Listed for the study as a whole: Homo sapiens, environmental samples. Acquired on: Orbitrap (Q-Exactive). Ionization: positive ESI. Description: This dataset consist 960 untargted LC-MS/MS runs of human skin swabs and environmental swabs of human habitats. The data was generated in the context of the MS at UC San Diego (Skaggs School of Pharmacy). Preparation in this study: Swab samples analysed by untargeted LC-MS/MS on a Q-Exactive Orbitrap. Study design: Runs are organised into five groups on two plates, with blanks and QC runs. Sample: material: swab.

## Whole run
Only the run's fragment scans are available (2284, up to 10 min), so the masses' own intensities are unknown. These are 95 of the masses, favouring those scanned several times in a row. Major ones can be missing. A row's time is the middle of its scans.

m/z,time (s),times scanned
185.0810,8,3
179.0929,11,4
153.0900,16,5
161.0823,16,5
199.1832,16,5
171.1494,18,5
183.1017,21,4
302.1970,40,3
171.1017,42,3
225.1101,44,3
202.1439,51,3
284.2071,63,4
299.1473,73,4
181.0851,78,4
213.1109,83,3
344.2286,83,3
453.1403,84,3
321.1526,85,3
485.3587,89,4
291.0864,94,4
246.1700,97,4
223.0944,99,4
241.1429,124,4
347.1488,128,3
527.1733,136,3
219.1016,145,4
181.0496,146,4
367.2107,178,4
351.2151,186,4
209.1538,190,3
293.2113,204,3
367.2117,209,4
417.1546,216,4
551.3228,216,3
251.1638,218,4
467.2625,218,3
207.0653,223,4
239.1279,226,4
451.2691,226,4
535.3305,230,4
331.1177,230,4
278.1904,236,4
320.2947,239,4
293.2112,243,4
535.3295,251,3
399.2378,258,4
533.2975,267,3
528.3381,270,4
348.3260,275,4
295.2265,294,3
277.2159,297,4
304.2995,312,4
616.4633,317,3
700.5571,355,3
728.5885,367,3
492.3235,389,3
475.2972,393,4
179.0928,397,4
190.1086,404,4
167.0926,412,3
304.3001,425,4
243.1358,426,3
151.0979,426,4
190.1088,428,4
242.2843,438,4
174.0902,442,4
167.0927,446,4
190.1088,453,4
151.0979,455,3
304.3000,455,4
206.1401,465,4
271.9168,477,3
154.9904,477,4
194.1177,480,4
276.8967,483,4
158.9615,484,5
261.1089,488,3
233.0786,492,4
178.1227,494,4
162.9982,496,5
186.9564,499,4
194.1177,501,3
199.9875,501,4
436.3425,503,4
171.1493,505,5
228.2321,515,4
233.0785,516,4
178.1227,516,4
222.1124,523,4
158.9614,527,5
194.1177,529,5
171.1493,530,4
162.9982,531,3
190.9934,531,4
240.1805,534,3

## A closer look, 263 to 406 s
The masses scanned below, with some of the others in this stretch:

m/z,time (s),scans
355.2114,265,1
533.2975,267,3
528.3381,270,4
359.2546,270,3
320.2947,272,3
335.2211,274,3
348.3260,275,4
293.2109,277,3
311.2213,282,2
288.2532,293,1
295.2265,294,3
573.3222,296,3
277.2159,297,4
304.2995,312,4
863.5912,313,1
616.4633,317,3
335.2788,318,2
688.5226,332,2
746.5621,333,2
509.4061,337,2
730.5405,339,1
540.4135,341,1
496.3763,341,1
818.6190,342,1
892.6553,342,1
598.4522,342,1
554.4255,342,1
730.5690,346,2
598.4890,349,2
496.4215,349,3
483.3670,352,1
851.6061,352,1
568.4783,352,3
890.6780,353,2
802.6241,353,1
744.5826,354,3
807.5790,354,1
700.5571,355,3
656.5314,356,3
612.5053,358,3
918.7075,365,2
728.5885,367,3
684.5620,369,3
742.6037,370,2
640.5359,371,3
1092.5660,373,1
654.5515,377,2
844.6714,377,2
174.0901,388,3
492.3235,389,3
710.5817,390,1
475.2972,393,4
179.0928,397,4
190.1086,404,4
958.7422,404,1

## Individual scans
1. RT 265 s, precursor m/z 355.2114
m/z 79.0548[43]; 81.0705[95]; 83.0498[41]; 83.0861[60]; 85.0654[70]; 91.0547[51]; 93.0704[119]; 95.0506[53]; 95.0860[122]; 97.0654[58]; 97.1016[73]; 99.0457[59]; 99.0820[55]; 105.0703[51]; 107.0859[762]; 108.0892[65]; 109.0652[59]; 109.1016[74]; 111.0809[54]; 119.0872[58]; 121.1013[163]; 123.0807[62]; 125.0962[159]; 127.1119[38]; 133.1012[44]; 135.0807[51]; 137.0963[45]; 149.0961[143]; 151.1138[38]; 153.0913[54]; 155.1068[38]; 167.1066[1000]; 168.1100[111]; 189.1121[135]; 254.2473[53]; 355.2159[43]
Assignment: Ion C19H31O6+, likely [M+H]+ of C19H30O6; structure open. (p = 0.87).
Peaks: 355.2159: precursor; 189.1121: C9H17O4+; 167.1066: C10H15O2+; 153.0913: C9H13O2+; 149.0961: C10H13O+; 137.0963: C9H13O+; 135.0807: C9H11O+; 133.1012: C10H13+; 125.0962: C8H13O+; 121.1013: C9H13+; 111.0809: C7H11O+; 109.1016: C8H13+; 109.0652: C7H9O+; 107.0859: C8H11+; 105.0703: C8H9+; 97.1016: C7H13+; 97.0654: C6H9O+; 95.0860: C7H11+; 93.0704: C7H9+; 91.0547: C7H7+; 85.0654: C5H9O+; 83.0861: C6H11+; 83.0498: C5H7O+; 81.0705: C6H9+; 79.0548: C6H7+

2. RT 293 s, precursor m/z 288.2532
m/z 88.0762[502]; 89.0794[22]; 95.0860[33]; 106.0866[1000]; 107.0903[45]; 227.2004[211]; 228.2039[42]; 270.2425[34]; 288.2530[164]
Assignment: [M+H]+ of C16H33NO3: Lauryl diethanolamide, CCCCCCCCCCCC(=O)N(CCO)CCO, or an isomer much like it. (p = 0.99). Class: Fatty Acyls.
Peaks: 288.2530: precursor; 227.2004: C14H27O2+ (loss of C2H7NO); 106.0866: C4H12NO2+; 88.0762: C4H10NO+
Candidates for C16H33NO3 [M+H]+, with the chance of each: Lauryl diethanolamide, CCCCCCCCCCCC(=O)N(CCO)CCO, p=16%; none of these, p=84%

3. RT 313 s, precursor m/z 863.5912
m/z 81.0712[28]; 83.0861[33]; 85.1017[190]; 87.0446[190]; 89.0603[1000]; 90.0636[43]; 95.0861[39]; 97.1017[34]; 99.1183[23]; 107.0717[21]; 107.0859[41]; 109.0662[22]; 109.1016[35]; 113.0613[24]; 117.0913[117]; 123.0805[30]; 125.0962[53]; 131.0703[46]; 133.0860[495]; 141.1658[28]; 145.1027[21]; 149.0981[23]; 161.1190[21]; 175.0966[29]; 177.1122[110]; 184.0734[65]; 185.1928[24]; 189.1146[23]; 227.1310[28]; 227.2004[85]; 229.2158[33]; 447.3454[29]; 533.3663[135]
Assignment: Ion formula probably C42H87O17+. Another ion of the same compound would help confirm this. (p = 0.61).
Peaks: 227.2004: C14H27O2+; 177.1122: C8H17O4+; 133.0860: C6H13O3+; 131.0703: C6H11O3+; 125.0962: C8H13O+; 117.0913: C6H13O2+; 107.0859: C8H11+; 89.0603: C4H9O2+; 87.0446: C4H7O2+; 85.1017: C6H13+

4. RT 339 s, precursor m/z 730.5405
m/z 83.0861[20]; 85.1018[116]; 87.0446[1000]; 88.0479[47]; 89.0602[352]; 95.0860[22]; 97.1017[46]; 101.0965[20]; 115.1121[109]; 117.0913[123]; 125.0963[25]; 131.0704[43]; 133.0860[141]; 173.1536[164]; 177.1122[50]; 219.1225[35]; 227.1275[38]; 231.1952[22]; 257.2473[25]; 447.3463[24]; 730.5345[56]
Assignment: Tentative formulas, best first: C40H77NO8P+ 0.39. Small ions: 117.0913 C6H13O2+, 115.1121 C7H15O+, 89.0602 C4H9O2+, 87.0446 C4H7O2+, 85.1018 C6H13+.

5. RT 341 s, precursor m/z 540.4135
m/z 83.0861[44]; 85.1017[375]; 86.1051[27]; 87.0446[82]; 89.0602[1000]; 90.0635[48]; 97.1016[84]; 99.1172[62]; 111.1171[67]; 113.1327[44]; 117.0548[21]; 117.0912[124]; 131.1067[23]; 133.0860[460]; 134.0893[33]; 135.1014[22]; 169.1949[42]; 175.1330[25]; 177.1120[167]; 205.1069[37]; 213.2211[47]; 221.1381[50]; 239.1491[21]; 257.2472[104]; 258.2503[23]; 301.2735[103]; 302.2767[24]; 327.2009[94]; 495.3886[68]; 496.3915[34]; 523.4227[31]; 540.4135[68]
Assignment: Small ions: 111.1171 C8H15+, 99.1172 C7H15+, 97.1016 C7H13+, 89.0602 C4H9O2+, 87.0446 C4H7O2+, 85.1017 C6H13+.

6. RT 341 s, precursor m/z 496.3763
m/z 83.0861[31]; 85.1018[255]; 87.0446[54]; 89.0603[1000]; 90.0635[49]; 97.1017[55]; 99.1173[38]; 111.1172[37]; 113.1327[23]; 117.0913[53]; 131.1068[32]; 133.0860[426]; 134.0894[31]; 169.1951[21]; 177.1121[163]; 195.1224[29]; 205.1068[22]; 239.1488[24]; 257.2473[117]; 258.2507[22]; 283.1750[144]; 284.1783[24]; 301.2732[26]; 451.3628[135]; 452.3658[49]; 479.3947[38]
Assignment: Tentative formulas, best first: C25H55NO6P+ 0.45. Small ions: 117.0913 C6H13O2+, 97.1017 C7H13+, 89.0603 C4H9O2+, 87.0446 C4H7O2+, 85.1018 C6H13+.

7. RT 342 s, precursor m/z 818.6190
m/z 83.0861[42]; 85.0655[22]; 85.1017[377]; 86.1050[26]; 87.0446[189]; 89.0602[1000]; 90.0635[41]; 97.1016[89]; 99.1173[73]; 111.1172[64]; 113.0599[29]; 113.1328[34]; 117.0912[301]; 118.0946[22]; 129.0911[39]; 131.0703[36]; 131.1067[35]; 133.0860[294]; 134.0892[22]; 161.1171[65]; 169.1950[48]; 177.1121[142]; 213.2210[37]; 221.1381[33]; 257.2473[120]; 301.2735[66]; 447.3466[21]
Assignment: Ion C41H88NO14+, likely [M+NH4]+ of C41H84O14; structure open. (p = 0.71). Class: Organooxygen compounds.
Peaks: 301.2735: C18H37O3+; 257.2473: C16H33O2+; 177.1121: C8H17O4+; 169.1950: C12H25+; 161.1171: C8H17O3+; 133.0860: C6H13O3+; 117.0912: C6H13O2+; 111.1172: C8H15+; 99.1173: C7H15+; 97.1016: C7H13+; 89.0602: C4H9O2+; 87.0446: C4H7O2+; 85.1017: C6H13+; 83.0861: C6H11+
Candidates for C41H84O14 [M+NH4]+, with the chance of each: CCCCCCCCCCOCC(C)OCC(C)OCC(C)OCC(C)OCC(C)OCCOCCOCCOCCOCCOCCOCCOCCO (in silico), p=21%; none of these, p=79%

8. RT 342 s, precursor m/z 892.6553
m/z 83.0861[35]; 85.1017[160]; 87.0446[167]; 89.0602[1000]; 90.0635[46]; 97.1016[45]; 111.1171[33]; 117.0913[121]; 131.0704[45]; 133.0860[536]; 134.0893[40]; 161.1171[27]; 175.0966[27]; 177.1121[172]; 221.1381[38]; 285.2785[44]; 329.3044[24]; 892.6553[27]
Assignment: [M+NH4]+ of C44H90O16; a weak lead is CCCCCCCCCCCCCCOCCOCCOCCOCCOCCOCCOCCOCCOCCOCCOCCOCCOCCOCCOCCO or something close to it. (p = 0.52).
Peaks: 892.6553: precursor; 285.2785: C18H37O2+; 177.1121: C8H17O4+; 133.0860: C6H13O3+; 131.0704: C6H11O3+; 117.0913: C6H13O2+; 97.1016: C7H13+; 89.0602: C4H9O2+; 87.0446: C4H7O2+; 85.1017: C6H13+
Candidates for C44H90O16 [M+NH4]+, with the chance of each: CCCCCCCCCCCCCCOCCOCCOCCOCCOCCOCCOCCOCCOCCOCCOCCOCCOCCOCCOCCO, p=33%; none of these, p=67%

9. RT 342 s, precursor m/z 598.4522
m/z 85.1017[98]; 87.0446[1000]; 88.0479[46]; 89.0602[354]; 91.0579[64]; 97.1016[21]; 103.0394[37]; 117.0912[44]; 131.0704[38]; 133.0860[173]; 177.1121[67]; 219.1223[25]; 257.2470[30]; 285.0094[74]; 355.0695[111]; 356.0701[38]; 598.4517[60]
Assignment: [M+NH4]+ of C30H60O10; a weak lead is CCCCCCCCCCCCOCCOCCOCCOCCOCCOCCOCCOCCOC(C)=O or something close to it. (p = 0.52). Class: Carboxylic acids and derivatives.
Peaks: 598.4517: precursor; 177.1121: C8H17O4+; 133.0860: C6H13O3+; 117.0912: C6H13O2+; 89.0602: C4H9O2+; 87.0446: C4H7O2+; 85.1017: C6H13+

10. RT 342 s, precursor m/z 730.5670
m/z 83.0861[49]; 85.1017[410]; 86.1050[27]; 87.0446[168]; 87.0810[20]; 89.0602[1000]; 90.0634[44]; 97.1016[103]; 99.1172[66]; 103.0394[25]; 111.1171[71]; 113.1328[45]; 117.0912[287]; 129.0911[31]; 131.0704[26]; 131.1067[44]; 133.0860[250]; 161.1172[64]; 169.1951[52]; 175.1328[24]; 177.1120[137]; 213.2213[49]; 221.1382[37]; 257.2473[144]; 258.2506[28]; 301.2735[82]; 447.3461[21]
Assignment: [M+NH4]+ of C37H76O12; a weak lead is CCCCCCCCCCCCCCCOCCOCCOCCOCCOCCOCCOCCOCCOCCOCCOCCO or something close to it. (p = 0.52). Class: Organooxygen compounds.
Peaks: 301.2735: C18H37O3+; 257.2473: C16H33O2+; 213.2213: C14H29O+; 177.1120: C8H17O4+; 169.1951: C12H25+; 161.1172: C8H17O3+; 133.0860: C6H13O3+; 131.1067: C7H15O2+; 117.0912: C6H13O2+; 113.1328: C8H17+; 111.1171: C8H15+; 99.1172: C7H15+; 97.1016: C7H13+; 89.0602: C4H9O2+; 87.0446: C4H7O2+; 85.1017: C6H13+; 83.0861: C6H11+
Candidates for C37H76O12 [M+NH4]+, with the chance of each: CCCCCCCCCCCCCCCOCCOCCOCCOCCOCCOCCOCCOCCOCCOCCOCCO, p=41%; none of these, p=59%

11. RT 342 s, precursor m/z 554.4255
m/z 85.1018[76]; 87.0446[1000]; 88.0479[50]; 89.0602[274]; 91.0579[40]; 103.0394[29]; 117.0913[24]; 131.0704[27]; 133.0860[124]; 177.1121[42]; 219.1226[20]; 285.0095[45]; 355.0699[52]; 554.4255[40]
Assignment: Ion C28H60NO9+, likely [M+NH4]+ of C28H56O9; structure open. (p = 0.82).
Peaks: 554.4255: precursor; 177.1121: C8H17O4+; 133.0860: C6H13O3+; 89.0602: C4H9O2+; 87.0446: C4H7O2+; 85.1018: C6H13+
Candidates for C28H56O9 [M+NH4]+, with the chance of each: CCCCCCCCCCCCOCCOCCOCCOCCOCCOCCOCCOC(C)=O, p=38%; none of these, p=62%

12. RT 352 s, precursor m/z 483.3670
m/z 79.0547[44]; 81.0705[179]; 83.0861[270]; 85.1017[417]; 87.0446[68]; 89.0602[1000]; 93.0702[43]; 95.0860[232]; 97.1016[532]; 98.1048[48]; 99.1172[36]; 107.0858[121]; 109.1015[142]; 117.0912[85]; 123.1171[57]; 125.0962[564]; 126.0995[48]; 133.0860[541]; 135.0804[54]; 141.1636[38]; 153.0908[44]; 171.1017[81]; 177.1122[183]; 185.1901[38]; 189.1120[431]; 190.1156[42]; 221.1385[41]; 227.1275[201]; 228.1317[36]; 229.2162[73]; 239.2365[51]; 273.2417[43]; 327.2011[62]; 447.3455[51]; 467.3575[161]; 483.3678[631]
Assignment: Ion formula probably C28H51O6+. Possibly formed in the source. (p = 0.64).
Peaks: 483.3678: precursor; 447.3455: C28H47O4+ (loss of 2 H2O); 273.2417: C16H33O3+; 239.2365: C16H31O+; 229.2162: C14H29O2+; 227.1275: C12H19O4+; 189.1120: C9H17O4+; 171.1017: C9H15O3+; 153.0908: C9H13O2+; 135.0804: C9H11O+; 125.0962: C8H13O+; 123.1171: C9H15+; 117.0912: C6H13O2+; 109.1015: C8H13+; 107.0858: C8H11+; 97.1016: C7H13+; 95.0860: C7H11+; 93.0702: C7H9+; 87.0446: C4H7O2+; 85.1017: C6H13+; 83.0861: C6H11+; 81.0705: C6H9+; 79.0547: C6H7+

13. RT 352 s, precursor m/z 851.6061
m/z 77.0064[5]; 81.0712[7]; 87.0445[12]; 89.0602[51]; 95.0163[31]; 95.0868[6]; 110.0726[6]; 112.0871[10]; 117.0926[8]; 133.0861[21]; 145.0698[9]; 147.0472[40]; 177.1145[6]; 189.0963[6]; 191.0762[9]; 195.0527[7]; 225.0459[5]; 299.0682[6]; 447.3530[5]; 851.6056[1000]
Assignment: Ion formula probably C43H88NaO14+. Another ion of the same compound would help confirm this.

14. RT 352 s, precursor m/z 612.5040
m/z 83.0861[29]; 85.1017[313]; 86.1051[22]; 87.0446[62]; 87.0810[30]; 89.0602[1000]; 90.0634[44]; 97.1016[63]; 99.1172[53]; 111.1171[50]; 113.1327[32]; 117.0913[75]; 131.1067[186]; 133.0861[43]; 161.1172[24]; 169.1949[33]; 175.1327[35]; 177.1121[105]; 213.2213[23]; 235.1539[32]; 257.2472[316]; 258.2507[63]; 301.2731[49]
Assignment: [M+NH4]+ of C32H66O9; a weak lead is CCCCCCCCCCCCCCCCOCCOCCOCCOCCOCCOCCOCCOCCO or something close to it. (p = 0.52). Class: Organooxygen compounds.
Peaks: 301.2731: C18H37O3+; 257.2472: C16H33O2+; 131.1067: C7H15O2+; 117.0913: C6H13O2+; 111.1171: C8H15+; 99.1172: C7H15+; 97.1016: C7H13+; 87.0446: C4H7O2+; 85.1017: C6H13+

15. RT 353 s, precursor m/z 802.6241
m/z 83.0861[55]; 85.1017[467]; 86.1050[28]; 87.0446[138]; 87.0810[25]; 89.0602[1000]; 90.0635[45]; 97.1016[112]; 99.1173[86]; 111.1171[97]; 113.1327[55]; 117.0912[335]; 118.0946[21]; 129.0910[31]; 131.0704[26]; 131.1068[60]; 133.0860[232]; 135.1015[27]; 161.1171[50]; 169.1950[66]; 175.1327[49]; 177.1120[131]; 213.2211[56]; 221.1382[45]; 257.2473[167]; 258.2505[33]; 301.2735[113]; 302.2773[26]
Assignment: [M+NH4]+ of C41H84O13; a weak lead is CCCCCCCCCCCCCCCCCOCCOCCOCCOCCOCCOCCOCCOCCOCCOCCOCCOCCO or something close to it. (p = 0.52). Class: Organooxygen compounds.
Peaks: 301.2735: C18H37O3+; 257.2473: C16H33O2+; 221.1382: C10H21O5+; 213.2211: C14H29O+; 177.1120: C8H17O4+; 175.1327: C9H19O3+; 169.1950: C12H25+; 161.1171: C8H17O3+; 133.0860: C6H13O3+; 131.1068: C7H15O2+; 117.0912: C6H13O2+; 113.1327: C8H17+; 111.1171: C8H15+; 99.1173: C7H15+; 97.1016: C7H13+; 89.0602: C4H9O2+; 87.0446: C4H7O2+; 85.1017: C6H13+; 83.0861: C6H11+

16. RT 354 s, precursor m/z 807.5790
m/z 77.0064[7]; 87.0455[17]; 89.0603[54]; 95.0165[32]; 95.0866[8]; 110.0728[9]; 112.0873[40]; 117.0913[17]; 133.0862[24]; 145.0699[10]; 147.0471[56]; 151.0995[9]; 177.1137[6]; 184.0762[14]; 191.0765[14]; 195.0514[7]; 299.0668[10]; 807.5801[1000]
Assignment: Elutes with scan 15, and the two masses fit one molecule, C41H84O13, as [M+NH4]+ there and [M+Na]+ here. So this ion is probably C41H84NaO13+.

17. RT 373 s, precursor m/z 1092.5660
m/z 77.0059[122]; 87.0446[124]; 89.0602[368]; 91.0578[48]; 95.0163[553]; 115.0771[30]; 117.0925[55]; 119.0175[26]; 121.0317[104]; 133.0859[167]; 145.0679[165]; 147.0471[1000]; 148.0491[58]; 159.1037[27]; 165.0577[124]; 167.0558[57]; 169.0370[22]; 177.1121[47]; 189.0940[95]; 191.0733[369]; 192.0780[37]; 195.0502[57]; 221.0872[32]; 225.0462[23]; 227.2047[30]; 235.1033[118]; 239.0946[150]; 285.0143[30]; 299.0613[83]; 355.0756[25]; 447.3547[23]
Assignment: Small ions: 89.0602 C4H9O2+, 87.0446 C4H7O2+.

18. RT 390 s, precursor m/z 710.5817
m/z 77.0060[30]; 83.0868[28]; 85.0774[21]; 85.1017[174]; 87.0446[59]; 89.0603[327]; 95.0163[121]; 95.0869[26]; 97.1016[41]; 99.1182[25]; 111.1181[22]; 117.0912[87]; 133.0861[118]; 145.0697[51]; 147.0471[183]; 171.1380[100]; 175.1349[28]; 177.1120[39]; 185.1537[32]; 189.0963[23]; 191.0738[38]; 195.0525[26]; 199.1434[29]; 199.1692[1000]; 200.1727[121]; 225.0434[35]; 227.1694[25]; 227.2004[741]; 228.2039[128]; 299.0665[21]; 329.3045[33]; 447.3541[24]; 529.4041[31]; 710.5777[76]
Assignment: Small ions: 89.0603 C4H9O2+, 87.0446 C4H7O2+, 85.1017 C6H13+.

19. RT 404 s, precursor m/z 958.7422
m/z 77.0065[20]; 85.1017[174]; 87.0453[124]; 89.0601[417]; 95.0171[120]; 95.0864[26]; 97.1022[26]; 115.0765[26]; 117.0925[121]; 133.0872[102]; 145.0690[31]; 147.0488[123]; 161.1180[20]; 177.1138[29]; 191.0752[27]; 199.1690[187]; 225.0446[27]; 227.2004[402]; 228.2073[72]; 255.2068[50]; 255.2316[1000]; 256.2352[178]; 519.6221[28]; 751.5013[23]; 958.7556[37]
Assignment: Small ions: 89.0601 C4H9O2+, 85.1017 C6H13+.

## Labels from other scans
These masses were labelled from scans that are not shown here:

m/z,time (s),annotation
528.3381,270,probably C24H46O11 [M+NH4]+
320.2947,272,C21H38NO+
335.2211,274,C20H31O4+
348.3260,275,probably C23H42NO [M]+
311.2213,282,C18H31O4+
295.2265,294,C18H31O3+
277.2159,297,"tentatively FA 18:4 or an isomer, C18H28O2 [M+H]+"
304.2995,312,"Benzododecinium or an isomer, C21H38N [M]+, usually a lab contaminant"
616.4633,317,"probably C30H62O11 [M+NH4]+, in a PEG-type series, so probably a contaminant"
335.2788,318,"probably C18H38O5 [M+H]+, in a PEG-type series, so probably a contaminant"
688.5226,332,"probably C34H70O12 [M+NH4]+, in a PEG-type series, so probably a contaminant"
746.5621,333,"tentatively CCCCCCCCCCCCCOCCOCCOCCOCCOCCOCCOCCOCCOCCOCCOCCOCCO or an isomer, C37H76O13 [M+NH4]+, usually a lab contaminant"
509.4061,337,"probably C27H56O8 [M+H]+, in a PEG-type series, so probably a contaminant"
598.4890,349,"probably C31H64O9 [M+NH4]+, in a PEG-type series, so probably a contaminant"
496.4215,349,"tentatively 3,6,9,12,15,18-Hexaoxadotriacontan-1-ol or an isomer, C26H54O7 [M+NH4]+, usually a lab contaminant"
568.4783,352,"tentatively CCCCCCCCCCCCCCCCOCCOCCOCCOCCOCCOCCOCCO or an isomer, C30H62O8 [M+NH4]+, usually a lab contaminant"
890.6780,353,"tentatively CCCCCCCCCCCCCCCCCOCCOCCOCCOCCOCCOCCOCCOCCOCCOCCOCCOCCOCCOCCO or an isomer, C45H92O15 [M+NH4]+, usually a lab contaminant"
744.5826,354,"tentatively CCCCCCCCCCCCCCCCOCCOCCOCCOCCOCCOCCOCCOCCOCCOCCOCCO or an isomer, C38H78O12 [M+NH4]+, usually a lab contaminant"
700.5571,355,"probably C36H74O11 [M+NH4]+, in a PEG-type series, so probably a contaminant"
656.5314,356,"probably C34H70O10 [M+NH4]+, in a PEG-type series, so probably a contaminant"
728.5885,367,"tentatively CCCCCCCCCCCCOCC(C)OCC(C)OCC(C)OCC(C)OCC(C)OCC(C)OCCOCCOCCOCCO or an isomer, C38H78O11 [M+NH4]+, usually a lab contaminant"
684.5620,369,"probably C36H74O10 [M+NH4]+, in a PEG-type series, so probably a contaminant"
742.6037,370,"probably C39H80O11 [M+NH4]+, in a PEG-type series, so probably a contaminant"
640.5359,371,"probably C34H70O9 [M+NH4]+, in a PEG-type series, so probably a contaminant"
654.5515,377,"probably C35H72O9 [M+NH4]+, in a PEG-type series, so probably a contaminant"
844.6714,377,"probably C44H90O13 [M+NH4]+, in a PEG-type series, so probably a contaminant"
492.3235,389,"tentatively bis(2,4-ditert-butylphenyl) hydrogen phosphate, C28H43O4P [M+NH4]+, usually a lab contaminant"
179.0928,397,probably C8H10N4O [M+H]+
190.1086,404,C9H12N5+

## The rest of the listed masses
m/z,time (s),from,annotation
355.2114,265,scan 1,probably C19H30O6 [M+H]+
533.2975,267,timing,probably [M+Na]+ of the molecule that gives 528.3381 (C24H46O11)
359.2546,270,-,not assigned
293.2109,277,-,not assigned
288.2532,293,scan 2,"Lauryl diethanolamide or an isomer, C16H33NO3 [M+H]+, usually a lab contaminant"
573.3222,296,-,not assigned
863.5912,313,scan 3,"tentatively C42H87O17+, in a PEG-type series, so probably a contaminant"
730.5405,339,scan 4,not assigned
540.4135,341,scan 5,not assigned
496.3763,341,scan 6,not assigned
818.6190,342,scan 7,"probably C41H84O14 [M+NH4]+, in a PEG-type series, so probably a contaminant"
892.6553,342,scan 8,"tentatively CCCCCCCCCCCCCCOCCOCCOCCOCCOCCOCCOCCOCCOCCOCCOCCOCCOCCOCCOCCO or an isomer, C44H90O16 [M+NH4]+, usually a lab contaminant"
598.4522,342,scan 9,"tentatively CCCCCCCCCCCCOCCOCCOCCOCCOCCOCCOCCOCCOC(C)=O or an isomer, C30H60O10 [M+NH4]+, usually a lab contaminant"
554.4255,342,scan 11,probably C28H56O9 [M+NH4]+
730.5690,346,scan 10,"tentatively CCCCCCCCCCCCCCCOCCOCCOCCOCCOCCOCCOCCOCCOCCOCCOCCO or an isomer, C37H76O12 [M+NH4]+, usually a lab contaminant"
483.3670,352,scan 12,tentatively C28H51O6+
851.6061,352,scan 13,tentatively C43H88NaO14+
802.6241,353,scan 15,"tentatively CCCCCCCCCCCCCCCCCOCCOCCOCCOCCOCCOCCOCCOCCOCCOCCOCCOCCO or an isomer, C41H84O13 [M+NH4]+, usually a lab contaminant"
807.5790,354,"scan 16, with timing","probably [M+Na]+ of the molecule that gives 802.6241 (C41H84O13), usually a lab contaminant"
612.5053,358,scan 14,"tentatively CCCCCCCCCCCCCCCCOCCOCCOCCOCCOCCOCCOCCOCCO or an isomer, C32H66O9 [M+NH4]+, usually a lab contaminant"
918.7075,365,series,"likely an ethoxylated polymer, one of a series 44.026 Da apart in neutral mass"
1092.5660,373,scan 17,not assigned
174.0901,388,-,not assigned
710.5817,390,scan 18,not assigned
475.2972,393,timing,"probably [M+H]+ of the molecule that gives 492.3235 (C28H43O4P), usually a lab contaminant"
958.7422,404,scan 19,not assigned

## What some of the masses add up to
- At 270 s, 2 masses probably come from one molecule, C24H46O11: 528.3381 [M+NH4]+ and 533.2975 [M+Na]+.
- At 353 s, 2 masses probably come from one molecule, tentatively CCCCCCCCCCCCCCCCCOCCOCCOCCOCCOCCOCCOCCOCCOCCOCCOCCOCCO or an isomer (C41H84O13), usually a lab contaminant: 802.6241 [M+NH4]+ and 807.5790 [M+Na]+.
- At 389 s, 2 masses probably come from one molecule, tentatively bis(2,4-ditert-butylphenyl) hydrogen phosphate (C28H43O4P), usually a lab contaminant: 492.3235 [M+NH4]+ and 475.2972 [M+H]+.